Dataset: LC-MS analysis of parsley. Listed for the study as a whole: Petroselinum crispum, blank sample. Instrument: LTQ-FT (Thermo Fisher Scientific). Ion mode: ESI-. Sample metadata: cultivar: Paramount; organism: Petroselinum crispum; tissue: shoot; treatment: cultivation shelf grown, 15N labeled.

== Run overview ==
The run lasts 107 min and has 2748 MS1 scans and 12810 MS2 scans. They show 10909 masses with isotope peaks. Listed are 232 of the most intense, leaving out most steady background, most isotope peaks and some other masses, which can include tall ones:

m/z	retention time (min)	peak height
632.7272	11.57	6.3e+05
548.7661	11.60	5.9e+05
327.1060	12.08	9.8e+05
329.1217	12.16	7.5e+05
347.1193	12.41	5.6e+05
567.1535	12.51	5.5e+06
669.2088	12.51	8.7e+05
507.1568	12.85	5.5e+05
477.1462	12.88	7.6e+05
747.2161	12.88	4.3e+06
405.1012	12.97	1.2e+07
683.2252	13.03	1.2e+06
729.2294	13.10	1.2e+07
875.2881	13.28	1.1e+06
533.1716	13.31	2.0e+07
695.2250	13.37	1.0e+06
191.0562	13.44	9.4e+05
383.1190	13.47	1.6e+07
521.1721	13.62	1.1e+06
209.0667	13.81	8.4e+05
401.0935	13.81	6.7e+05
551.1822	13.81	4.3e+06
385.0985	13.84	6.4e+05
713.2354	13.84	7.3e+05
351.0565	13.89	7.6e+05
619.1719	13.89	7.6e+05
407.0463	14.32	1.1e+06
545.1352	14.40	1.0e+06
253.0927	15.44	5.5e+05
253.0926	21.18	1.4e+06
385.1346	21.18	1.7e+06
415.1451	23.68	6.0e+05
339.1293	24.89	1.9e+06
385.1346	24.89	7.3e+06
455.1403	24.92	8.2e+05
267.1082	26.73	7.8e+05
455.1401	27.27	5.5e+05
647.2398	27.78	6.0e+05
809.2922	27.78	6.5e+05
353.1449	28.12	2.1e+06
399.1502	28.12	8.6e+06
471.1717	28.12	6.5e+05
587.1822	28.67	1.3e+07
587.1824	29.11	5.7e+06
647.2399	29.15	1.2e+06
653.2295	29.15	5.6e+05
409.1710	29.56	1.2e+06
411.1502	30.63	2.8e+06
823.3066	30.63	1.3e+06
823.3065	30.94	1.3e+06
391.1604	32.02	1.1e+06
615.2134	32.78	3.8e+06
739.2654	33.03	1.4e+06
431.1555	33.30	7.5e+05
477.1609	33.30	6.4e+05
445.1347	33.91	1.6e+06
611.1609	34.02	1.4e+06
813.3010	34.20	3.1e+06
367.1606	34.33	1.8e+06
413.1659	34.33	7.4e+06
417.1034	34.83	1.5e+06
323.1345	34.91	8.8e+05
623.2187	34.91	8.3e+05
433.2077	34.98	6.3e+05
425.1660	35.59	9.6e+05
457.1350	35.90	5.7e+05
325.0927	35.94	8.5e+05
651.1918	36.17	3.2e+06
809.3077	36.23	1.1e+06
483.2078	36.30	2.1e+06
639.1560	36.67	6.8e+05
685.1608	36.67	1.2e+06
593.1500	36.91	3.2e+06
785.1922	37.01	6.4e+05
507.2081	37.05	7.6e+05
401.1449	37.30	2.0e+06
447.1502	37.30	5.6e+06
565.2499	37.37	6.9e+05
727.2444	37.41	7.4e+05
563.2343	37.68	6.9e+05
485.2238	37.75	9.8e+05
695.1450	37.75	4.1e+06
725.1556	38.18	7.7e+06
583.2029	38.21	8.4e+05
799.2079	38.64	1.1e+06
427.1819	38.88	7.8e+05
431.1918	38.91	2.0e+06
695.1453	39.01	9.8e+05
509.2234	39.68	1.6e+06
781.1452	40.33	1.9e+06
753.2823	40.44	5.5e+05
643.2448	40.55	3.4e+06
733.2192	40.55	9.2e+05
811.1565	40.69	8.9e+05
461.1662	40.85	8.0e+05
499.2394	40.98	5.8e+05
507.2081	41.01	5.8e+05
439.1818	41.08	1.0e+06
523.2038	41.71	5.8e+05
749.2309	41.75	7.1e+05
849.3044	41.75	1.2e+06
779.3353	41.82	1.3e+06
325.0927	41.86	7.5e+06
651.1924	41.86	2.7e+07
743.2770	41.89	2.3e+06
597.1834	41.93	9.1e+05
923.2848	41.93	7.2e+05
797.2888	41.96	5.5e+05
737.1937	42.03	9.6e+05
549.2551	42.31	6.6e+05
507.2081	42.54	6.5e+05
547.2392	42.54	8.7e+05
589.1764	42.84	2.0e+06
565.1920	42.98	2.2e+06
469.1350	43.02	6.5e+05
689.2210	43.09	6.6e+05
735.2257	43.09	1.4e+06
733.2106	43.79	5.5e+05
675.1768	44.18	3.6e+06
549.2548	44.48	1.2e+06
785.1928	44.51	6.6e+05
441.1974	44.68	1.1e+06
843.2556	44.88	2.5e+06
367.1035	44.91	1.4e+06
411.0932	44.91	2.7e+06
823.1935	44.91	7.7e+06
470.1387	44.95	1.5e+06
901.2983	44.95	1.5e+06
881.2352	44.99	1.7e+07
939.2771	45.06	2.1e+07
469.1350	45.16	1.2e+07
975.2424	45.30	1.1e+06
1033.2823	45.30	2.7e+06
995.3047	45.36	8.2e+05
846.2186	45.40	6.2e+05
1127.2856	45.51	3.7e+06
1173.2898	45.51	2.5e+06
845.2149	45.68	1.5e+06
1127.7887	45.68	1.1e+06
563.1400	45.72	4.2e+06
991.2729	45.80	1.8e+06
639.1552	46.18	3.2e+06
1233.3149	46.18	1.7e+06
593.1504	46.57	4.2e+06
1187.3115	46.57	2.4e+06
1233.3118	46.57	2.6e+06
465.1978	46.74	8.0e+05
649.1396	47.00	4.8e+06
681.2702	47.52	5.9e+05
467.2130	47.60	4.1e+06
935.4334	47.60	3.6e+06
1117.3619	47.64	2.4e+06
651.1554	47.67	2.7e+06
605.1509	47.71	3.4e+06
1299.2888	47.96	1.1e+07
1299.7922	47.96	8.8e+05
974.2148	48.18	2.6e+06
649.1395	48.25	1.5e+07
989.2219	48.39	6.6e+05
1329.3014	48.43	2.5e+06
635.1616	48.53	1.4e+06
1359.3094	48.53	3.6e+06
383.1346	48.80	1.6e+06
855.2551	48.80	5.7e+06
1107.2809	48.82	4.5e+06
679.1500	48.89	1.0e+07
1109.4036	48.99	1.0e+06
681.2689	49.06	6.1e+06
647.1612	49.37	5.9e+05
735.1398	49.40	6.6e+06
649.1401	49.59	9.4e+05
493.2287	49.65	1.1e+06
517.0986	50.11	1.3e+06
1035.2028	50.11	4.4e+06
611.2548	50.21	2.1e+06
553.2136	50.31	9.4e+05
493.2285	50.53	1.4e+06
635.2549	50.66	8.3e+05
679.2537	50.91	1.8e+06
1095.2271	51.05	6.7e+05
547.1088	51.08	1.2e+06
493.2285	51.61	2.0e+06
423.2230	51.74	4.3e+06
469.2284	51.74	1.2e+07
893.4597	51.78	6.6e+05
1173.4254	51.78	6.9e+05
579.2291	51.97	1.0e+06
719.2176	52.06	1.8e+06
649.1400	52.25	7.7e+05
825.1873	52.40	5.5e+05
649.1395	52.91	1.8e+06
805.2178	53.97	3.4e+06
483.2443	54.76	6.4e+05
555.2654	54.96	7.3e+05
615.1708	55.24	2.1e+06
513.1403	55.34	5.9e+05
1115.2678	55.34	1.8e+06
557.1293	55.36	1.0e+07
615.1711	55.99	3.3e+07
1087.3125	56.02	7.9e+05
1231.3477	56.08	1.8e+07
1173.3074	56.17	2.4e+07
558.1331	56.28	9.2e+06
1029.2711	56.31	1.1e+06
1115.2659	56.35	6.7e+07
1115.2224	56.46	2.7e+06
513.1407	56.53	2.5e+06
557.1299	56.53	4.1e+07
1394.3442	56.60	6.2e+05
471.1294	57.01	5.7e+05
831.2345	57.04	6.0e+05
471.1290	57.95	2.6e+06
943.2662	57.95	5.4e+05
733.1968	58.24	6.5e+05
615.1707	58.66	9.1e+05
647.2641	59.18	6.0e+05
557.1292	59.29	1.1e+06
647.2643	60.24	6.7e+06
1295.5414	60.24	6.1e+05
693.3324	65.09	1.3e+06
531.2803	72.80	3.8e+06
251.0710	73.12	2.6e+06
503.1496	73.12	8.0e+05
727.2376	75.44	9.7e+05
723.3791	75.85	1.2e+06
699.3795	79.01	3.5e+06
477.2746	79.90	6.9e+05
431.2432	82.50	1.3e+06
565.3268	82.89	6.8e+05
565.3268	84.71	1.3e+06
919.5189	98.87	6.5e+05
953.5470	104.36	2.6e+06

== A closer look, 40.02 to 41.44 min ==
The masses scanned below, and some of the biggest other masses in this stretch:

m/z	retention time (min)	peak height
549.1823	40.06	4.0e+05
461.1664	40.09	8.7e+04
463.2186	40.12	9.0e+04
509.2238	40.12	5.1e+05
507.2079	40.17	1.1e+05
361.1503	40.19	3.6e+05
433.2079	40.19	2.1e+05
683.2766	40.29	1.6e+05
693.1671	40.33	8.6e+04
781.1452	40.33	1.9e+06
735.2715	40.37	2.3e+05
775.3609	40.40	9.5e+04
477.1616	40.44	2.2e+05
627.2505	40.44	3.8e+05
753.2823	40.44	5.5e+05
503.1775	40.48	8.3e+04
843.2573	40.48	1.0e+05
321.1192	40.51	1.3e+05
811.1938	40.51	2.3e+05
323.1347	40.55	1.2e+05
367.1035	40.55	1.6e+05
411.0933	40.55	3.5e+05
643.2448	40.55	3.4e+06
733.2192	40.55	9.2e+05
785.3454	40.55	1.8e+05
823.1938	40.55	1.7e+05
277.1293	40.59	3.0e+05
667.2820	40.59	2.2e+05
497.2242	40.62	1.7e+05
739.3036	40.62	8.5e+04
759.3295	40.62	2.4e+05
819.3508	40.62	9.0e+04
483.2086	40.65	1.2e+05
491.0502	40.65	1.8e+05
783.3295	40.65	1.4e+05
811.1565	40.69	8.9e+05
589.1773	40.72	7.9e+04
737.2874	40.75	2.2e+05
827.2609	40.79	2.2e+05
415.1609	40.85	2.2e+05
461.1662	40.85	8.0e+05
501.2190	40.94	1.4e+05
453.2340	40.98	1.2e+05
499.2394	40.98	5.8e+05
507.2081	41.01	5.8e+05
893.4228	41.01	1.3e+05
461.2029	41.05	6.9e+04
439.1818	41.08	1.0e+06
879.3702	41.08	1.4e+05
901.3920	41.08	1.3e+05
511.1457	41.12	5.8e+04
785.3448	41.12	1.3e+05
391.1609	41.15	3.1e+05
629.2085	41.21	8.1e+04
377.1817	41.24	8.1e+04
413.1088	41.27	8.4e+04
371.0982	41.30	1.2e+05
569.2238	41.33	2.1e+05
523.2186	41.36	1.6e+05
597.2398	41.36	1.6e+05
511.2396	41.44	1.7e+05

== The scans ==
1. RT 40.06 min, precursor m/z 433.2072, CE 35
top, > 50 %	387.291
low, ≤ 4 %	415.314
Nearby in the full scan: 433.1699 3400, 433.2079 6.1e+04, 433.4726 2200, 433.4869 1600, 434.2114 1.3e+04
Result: Best ion formula, uncertain: C20H33O10-. This scan alone may not settle the call. Some main peaks are unassigned, so the spectrum may be mixed.

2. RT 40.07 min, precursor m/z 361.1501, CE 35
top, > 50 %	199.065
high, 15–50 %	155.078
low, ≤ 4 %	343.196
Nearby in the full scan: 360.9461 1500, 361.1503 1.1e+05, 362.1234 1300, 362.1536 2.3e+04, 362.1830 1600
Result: Best ion formula, uncertain: C16H25O9-. This scan alone may not settle the call. Some main peaks are unassigned, so the spectrum may be mixed.

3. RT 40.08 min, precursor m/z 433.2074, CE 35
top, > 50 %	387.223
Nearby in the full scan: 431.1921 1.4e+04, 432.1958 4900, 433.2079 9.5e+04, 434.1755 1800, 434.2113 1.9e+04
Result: Best ion formula, uncertain: C20H33O10-. This scan alone may not settle the call. Some main peaks are unassigned, so the spectrum may be mixed.

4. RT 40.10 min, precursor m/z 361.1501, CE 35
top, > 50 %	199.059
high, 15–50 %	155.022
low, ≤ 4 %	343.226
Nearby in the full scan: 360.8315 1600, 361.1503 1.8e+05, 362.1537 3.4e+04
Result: Best ion formula, uncertain: C16H25O9-. This scan alone may not settle the call. Some main peaks are unassigned, so the spectrum may be mixed.

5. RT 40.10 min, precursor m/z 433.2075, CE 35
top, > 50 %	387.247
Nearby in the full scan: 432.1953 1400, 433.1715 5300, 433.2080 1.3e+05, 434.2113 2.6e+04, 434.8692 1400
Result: Best ion formula, uncertain: C20H33O10-. This scan alone may not settle the call. Some main peaks are unassigned, so the spectrum may be mixed.

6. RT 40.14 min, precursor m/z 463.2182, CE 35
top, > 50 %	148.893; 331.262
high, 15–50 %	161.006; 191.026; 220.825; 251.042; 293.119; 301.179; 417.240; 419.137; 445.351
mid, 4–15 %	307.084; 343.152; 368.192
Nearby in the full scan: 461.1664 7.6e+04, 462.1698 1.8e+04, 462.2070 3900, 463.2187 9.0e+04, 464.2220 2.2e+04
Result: Best ion formula, uncertain: C21H35O11-. This scan alone may not settle the call. Some main peaks are unassigned, so the spectrum may be mixed.

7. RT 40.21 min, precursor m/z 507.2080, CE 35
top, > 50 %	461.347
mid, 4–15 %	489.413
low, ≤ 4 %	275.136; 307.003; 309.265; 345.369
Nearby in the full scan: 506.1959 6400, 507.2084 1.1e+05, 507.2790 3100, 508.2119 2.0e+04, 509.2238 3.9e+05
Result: Best ion formula, uncertain: C22H35O13-. Another ion of the same compound would help confirm this. Some main peaks are unassigned, so the spectrum may be mixed.

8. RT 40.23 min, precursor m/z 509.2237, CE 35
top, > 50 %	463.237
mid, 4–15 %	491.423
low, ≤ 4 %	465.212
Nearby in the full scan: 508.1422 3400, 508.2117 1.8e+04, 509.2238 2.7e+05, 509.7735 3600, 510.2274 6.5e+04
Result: Best ion formula, uncertain: C22H37O13-. Another ion of the same compound would help confirm this. Some main peaks are unassigned, so the spectrum may be mixed.

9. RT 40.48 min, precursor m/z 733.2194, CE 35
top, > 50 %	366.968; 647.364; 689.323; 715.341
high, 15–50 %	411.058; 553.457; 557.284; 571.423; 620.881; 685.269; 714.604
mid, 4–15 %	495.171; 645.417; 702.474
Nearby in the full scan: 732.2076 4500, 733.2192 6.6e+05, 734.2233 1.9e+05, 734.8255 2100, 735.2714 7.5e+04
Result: Best ion formula, uncertain: C31H41O20-. Some main peaks are unassigned, so the spectrum may be mixed.

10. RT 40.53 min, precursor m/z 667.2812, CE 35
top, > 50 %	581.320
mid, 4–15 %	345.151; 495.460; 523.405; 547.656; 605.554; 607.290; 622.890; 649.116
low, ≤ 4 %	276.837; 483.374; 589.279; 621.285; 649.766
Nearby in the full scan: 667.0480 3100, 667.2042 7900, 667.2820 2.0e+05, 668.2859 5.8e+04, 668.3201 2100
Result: Formula candidates: C37H42F3N2O4S-, score 0.18; C40H41F2N2O3S-, score 0.15.

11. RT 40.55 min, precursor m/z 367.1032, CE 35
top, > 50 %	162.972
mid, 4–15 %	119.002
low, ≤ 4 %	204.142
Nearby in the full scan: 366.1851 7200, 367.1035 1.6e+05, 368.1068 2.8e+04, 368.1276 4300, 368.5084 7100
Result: Formula candidates: C18H18ClF2N2O2-, score 0.33.

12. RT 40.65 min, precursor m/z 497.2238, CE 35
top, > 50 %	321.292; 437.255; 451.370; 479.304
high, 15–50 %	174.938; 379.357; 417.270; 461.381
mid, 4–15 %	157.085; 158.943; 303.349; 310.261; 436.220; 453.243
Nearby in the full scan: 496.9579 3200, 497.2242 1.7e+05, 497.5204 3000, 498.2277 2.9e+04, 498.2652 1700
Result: Best ion formula, uncertain: C21H37O13-. This scan alone may not settle the call. Some main peaks are unassigned, so the spectrum may be mixed.

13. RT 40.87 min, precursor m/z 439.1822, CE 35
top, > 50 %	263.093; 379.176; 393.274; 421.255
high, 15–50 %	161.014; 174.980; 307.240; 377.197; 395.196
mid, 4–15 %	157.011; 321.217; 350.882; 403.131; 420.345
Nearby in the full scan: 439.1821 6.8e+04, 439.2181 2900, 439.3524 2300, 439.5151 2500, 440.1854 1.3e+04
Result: Best ion formula, uncertain: C18H31O12-. This scan alone may not settle the call. Some main peaks are unassigned, so the spectrum may be mixed.

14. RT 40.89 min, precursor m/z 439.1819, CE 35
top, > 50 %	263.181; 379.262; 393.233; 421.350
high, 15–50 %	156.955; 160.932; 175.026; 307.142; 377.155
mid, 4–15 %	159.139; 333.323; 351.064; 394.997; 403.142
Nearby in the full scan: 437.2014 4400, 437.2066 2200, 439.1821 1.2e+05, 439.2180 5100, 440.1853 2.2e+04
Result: Best ion formula, uncertain: C18H31O12-. This scan alone may not settle the call. Some main peaks are unassigned, so the spectrum may be mixed.

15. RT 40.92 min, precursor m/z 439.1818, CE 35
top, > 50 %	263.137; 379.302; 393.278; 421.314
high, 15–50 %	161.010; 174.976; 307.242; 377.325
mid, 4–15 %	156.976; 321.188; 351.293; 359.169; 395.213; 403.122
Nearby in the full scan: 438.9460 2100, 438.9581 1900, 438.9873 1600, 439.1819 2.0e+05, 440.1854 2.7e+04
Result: Best ion formula, uncertain: C18H31O12-. This scan alone may not settle the call. Some main peaks are unassigned, so the spectrum may be mixed.

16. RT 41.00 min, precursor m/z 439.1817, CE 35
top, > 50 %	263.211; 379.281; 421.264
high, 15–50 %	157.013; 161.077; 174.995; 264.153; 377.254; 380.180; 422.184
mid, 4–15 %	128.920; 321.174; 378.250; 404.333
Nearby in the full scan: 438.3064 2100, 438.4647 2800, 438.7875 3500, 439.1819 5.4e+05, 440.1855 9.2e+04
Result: Best ion formula, uncertain: C18H31O12-. This scan alone may not settle the call. Some main peaks are unassigned, so the spectrum may be mixed.

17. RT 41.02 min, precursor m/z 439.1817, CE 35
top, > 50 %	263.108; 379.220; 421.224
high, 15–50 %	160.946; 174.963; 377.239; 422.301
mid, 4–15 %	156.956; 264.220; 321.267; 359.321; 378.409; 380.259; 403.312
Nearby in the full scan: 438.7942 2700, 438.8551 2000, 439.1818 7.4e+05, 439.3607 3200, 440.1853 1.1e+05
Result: Best ion formula, uncertain: C18H31O12-. Some main peaks are unassigned, so the spectrum may be mixed.

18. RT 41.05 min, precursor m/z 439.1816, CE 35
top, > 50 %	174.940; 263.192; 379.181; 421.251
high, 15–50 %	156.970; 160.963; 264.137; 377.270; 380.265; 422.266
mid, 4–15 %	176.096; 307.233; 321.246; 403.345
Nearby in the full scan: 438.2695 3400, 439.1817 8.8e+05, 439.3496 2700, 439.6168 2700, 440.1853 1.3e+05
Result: Best ion formula, uncertain: C18H31O12-. This scan alone may not settle the call. Some main peaks are unassigned, so the spectrum may be mixed.

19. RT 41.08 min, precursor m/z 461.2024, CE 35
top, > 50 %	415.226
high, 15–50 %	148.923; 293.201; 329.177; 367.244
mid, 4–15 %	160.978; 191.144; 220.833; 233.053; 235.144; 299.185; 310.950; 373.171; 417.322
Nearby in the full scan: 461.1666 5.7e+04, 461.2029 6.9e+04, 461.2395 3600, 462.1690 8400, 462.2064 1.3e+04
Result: Best ion formula, uncertain: C21H33O11-. This scan alone may not settle the call. Some main peaks are unassigned, so the spectrum may be mixed. The spectrum may be mixed.

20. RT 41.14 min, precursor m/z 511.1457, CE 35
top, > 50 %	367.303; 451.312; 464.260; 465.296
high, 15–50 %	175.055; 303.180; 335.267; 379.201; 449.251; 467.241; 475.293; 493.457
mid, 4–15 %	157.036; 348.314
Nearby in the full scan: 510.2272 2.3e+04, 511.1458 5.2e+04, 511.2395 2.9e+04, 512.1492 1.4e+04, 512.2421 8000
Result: Best ion formula, uncertain: C23H27O13-. Some main peaks are unassigned, so the spectrum may be mixed.

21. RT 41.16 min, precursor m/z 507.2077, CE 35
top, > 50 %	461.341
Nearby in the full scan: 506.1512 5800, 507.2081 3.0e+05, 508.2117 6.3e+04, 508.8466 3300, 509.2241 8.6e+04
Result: Best ion formula, uncertain: C22H35O13-. Another ion of the same compound would help confirm this. Some main peaks are unassigned, so the spectrum may be mixed.

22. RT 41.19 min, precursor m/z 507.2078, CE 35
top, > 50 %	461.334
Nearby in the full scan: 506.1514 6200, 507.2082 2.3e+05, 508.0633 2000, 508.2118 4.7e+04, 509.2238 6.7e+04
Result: Best ion formula, uncertain: C22H35O13-. Another ion of the same compound would help confirm this. Some main peaks are unassigned, so the spectrum may be mixed.

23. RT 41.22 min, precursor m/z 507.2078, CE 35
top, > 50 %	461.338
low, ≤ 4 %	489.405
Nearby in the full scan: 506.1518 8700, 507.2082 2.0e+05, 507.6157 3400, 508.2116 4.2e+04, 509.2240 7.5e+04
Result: Best ion formula, uncertain: C22H35O13-. This scan alone may not settle the call. Some main peaks are unassigned, so the spectrum may be mixed.

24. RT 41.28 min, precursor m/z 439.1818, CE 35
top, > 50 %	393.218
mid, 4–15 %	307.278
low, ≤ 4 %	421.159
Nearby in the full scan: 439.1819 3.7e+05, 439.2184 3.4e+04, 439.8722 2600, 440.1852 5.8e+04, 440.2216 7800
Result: Best ion formula, uncertain: C18H31O12-. Some main peaks are unassigned, so the spectrum may be mixed.

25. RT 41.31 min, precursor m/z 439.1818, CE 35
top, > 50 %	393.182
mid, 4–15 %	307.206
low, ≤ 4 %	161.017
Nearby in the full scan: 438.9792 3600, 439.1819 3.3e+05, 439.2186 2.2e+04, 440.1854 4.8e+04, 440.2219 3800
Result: Best ion formula, uncertain: C18H31O12-.

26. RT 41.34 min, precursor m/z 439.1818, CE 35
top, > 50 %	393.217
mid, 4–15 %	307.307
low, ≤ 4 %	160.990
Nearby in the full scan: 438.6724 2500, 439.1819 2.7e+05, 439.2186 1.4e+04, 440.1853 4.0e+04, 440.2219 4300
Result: Best ion formula, uncertain: C18H31O12-. This scan alone may not settle the call. Some main peaks are unassigned, so the spectrum may be mixed.

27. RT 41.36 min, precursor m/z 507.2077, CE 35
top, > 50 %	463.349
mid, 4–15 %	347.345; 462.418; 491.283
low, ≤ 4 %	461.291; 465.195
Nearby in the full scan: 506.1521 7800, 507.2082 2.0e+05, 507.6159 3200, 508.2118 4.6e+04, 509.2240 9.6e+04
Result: Best ion formula, uncertain: C22H35O13-. This scan alone may not settle the call. Some main peaks are unassigned, so the spectrum may be mixed.

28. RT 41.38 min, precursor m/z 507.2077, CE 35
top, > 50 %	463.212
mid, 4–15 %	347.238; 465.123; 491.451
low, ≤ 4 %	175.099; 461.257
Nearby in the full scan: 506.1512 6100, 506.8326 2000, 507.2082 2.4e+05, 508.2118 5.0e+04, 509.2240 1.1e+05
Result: Best ion formula, uncertain: C22H35O13-. This scan alone may not settle the call.

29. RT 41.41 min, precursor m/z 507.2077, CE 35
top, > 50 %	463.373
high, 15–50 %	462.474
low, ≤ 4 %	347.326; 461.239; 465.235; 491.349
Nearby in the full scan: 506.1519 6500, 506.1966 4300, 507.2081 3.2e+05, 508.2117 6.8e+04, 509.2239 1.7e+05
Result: Best ion formula, uncertain: C22H35O13-. This scan alone may not settle the call. Some main peaks are unassigned, so the spectrum may be mixed.

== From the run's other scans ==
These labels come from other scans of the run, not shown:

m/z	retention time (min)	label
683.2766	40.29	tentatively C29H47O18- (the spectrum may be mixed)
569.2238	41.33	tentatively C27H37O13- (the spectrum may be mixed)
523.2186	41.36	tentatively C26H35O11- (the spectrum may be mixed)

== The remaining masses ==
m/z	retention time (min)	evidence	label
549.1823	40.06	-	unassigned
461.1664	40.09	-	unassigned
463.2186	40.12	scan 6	tentatively C21H35O11- (the spectrum may be mixed)
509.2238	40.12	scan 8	tentatively C22H37O13- (the spectrum may be mixed)
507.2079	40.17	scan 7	tentatively C22H35O13- (the spectrum may be mixed)
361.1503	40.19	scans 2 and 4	tentatively C16H25O9- (the spectrum may be mixed)
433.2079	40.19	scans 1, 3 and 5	tentatively C20H33O10- (the spectrum may be mixed)
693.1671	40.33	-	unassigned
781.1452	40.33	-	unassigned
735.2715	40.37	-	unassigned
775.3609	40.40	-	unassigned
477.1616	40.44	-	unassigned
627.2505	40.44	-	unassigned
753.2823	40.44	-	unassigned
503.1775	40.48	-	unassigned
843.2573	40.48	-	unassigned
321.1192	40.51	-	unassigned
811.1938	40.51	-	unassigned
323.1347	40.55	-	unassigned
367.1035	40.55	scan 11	unassigned
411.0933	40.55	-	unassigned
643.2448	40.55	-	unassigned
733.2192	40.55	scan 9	tentatively C31H41O20- (the spectrum may be mixed)
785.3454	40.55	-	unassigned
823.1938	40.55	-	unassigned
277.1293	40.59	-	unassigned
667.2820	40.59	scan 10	unassigned
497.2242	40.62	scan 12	tentatively C21H37O13- (the spectrum may be mixed)
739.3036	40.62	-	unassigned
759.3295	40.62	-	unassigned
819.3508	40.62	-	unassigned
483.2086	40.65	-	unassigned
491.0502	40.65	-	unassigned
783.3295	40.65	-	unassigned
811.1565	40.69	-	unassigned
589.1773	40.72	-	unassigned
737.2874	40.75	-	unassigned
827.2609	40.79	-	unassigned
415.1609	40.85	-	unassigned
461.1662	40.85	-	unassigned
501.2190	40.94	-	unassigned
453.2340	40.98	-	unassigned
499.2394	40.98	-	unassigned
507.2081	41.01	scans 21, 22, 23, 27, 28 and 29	tentatively C22H35O13- (the spectrum may be mixed)
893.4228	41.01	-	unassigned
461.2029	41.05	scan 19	tentatively C21H33O11- (the spectrum may be mixed)
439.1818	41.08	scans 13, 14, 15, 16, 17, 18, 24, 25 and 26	tentatively C18H31O12- (the spectrum may be mixed)
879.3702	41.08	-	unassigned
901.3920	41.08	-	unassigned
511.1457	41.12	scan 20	tentatively C23H27O13- (the spectrum may be mixed)
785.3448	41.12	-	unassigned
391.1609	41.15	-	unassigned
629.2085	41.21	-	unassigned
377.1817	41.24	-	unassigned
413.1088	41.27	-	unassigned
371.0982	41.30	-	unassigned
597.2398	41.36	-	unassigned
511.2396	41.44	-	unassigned